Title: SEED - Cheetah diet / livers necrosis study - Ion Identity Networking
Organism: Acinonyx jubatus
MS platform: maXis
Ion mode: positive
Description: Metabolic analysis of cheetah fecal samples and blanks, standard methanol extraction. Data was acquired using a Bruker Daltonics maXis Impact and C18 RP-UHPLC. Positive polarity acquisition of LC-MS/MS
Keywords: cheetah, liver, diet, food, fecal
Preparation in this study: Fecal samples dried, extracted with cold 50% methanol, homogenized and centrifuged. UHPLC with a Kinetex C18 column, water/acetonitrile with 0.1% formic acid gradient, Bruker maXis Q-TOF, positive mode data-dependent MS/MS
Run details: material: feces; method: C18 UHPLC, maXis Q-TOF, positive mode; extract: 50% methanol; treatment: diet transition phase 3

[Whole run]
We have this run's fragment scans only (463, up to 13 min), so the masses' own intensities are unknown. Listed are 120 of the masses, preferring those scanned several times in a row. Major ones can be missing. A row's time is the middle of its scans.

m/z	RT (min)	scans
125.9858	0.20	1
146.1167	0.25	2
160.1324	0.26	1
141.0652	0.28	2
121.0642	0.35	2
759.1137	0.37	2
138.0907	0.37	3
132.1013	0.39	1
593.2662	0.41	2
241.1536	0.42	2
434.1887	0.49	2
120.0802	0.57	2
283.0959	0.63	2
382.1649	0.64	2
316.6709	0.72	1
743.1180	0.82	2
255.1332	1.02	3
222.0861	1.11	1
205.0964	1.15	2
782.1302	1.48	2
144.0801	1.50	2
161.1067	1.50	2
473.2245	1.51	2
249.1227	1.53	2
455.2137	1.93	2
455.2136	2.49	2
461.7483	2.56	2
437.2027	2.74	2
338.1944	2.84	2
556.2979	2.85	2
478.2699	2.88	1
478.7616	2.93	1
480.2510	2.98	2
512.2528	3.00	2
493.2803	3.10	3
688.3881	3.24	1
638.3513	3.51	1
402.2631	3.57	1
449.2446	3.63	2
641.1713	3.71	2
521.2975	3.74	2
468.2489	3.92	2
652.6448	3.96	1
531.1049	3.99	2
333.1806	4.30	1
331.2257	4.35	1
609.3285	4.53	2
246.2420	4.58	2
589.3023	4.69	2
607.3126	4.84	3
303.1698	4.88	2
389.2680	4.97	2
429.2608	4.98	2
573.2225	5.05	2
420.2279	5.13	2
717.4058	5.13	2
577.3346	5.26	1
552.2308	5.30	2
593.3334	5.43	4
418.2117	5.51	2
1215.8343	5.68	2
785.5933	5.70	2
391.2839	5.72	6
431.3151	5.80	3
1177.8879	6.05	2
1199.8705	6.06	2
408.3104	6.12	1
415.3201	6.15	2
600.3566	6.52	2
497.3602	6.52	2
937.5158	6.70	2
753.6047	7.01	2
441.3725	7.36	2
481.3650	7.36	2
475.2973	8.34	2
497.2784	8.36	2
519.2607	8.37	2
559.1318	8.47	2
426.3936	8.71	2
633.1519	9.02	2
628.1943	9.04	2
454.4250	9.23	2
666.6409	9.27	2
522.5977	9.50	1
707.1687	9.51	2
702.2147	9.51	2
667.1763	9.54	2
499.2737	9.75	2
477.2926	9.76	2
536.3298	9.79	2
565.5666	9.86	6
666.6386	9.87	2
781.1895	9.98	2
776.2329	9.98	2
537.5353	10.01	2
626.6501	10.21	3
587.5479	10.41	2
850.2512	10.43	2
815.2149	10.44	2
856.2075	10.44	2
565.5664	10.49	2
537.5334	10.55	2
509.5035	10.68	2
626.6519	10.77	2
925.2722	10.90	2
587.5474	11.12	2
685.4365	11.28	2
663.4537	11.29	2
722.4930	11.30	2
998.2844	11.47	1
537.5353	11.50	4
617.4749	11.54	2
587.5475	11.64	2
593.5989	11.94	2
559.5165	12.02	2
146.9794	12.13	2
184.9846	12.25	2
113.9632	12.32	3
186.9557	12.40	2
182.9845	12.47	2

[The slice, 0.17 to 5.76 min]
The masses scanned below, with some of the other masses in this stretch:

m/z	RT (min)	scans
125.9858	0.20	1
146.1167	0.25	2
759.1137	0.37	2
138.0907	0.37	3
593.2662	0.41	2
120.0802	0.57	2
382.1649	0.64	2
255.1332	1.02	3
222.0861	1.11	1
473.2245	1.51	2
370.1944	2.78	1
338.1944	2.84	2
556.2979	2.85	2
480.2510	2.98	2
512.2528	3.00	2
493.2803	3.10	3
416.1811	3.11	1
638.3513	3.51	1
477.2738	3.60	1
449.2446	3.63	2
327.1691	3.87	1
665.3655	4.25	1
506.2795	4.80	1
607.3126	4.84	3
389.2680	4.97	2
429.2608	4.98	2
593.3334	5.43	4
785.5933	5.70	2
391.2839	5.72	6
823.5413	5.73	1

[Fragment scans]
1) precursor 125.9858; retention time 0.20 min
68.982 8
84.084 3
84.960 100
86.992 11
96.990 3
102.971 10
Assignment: Likely metal adduct ion. This scan alone may not settle the call. (p = 0.64)

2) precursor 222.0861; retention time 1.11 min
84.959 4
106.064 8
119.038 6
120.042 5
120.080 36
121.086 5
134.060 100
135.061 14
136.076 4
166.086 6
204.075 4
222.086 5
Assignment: Tentative composition C10H12N3O3+. (p = 0.73).
Peak assignments: 106.064: C7H8N+ (C3H4N2O3 lost) | 120.080: C8H10N+ (C2H2N2O3 lost) | 134.060: C8H8NO+ (C2H4N2O2 lost) | 166.086: C9H12NO2+ (CN2O lost) | 222.086: C10H12N3O3+ (precursor)

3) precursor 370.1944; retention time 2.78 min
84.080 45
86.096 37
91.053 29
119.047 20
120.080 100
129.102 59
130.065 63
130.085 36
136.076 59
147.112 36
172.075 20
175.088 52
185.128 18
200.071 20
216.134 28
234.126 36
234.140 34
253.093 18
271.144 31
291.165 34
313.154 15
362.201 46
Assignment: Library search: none. No formula scored well. Small ions: 147.112 C6H15N2O2+, 136.076 C8H10NO+, 130.065 C9H8N+, 129.102 C6H13N2O+, 120.080 C8H10N+, 91.053 C7H7+, 86.096 C5H12N+, 84.080 C5H10N+. Often a marker: 136.076 (tyrosine immonium), 130.065 (indole methylene), 120.080 (phenylalanine immonium); isomers are possible.

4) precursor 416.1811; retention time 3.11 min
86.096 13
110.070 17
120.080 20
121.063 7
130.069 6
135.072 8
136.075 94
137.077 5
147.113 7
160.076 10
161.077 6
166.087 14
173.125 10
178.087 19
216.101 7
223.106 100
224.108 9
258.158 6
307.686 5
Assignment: [M+H]+ of C21H25N3O6; probably Ser-Tyr-Phe, NC(CO)C(=O)NC(Cc1ccc(O)cc1)C(=O)NC(Cc1ccccc1)C(=O)O or a near isomer. (p = 0.70).
Peak assignments: 86.096: C5H12N+ | 110.070: C5H8N3+ | 120.080: C8H10N+ | 136.075: C8H10NO+ | 147.113: C6H15N2O2+ | 160.076: C10H10NO+ | 216.101: C13H14NO2+ | 223.106: C11H15N2O3+ (C10H11NO3 lost) | 258.158: C15H20N3O+ (C6H6O5 lost)

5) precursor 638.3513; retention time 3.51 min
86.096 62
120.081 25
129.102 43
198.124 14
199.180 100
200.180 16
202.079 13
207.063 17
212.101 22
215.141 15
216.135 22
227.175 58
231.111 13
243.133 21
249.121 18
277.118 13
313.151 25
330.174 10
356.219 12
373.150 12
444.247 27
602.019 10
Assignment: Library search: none. No formula scored well. Small ions: 129.102 C6H13N2O+, 120.081 C8H10N+, 86.096 C5H12N+. Often a marker: 120.081 (phenylalanine immonium), 86.096 (leucine or isoleucine immonium); isomers are possible.

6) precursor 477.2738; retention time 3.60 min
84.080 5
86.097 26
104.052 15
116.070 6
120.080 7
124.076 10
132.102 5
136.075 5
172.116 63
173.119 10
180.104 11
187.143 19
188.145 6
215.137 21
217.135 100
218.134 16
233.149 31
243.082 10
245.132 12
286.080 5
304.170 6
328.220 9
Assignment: Tentatively CCC(C)C(NC(=O)C(N)CCSC)C(=O)NC(C(=O)NC(CC(C)C)C(=O)O)C(C)O or a related isomer (C21H40N4O6S, [M+H]+). (p = 0.51).
Peak assignments: 84.080: C5H10N+ | 86.097: C5H12N+ | 104.052: C4H10NS+ | 116.070: C5H10NO2+ | 120.080: C8H10N+ | 124.076: C7H10NO+ | 132.102: C6H14NO2+ | 136.075: C8H10NO+ | 172.116: C9H18NS+ | 180.104: C7H18NO2S+ | 187.143: C9H19N2O2+ | 215.137: C10H19N2O3+ | 217.135: C10H21N2OS+ | 233.149: C10H21N2O4+ | 243.082: C15H15OS+ | 328.220: C16H30N3O4+ (C5H11NO2S lost)

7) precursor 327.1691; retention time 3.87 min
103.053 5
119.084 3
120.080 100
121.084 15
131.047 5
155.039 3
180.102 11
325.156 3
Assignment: [M+H]+ of C19H22N2O3; probably COC(=O)C(Cc1ccccc1)NC(=O)C(N)Cc1ccccc1 or a near isomer. (p = 0.77). Class: Carboxylic acids and derivatives.
Peak assignments: 103.053: C8H7+ | 120.080: C8H10N+ | 180.102: C10H14NO2+ (C9H9NO lost)

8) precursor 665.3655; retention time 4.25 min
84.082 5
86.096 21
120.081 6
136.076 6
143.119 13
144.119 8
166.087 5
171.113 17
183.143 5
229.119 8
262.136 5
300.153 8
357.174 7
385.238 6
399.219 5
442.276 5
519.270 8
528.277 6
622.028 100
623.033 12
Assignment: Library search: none. No formula scored well. Small ions: 166.087 C9H12NO2+, 136.076 C8H10NO+, 120.081 C8H10N+, 86.096 C5H12N+. Often a marker: 86.096 (leucine or isoleucine immonium); isomers are possible.

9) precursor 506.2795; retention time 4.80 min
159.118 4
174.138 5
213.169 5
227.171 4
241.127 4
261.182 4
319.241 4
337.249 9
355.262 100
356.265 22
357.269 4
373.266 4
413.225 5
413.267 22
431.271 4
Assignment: Tentative composition C24H44NO8S+. Another ion of the same compound would help confirm this.

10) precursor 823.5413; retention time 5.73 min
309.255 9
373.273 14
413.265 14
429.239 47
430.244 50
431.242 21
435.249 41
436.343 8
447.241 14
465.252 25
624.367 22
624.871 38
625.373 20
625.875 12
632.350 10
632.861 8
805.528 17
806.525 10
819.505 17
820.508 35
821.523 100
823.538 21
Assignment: Tentative composition C48H80KO8+. Another ion of the same compound would help confirm this.

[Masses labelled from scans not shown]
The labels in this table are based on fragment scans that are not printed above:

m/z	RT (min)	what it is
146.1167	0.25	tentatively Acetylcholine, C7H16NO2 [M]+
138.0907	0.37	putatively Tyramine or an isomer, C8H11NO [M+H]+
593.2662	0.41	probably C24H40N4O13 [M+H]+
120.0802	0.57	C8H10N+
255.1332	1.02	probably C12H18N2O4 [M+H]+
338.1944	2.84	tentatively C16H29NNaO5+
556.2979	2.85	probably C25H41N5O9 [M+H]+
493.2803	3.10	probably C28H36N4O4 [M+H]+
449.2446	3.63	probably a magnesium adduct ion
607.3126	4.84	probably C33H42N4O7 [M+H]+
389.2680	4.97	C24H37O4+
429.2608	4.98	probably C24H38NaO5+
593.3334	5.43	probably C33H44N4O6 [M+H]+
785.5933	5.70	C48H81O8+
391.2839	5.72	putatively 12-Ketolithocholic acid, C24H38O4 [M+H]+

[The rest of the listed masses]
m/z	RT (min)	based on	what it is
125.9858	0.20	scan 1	probably a metal adduct ion
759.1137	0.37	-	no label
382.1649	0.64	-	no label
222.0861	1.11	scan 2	tentatively C10H12N3O3+
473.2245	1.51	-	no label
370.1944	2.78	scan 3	no label
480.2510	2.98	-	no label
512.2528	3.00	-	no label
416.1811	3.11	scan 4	likely Ser-Tyr-Phe or an isomer, C21H25N3O6 [M+H]+
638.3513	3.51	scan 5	no label
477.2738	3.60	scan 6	tentatively CCC(C)C(NC(=O)C(N)CCSC)C(=O)NC(C(=O)NC(CC(C)C)C(=O)O)C(C)O or an isomer, C21H40N4O6S [M+H]+
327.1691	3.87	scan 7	likely COC(=O)C(Cc1ccccc1)NC(=O)C(N)Cc1ccccc1 or an isomer, C19H22N2O3 [M+H]+
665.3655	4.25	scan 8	no label
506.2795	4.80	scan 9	tentatively C24H44NO8S+
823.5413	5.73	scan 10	tentatively C48H80KO8+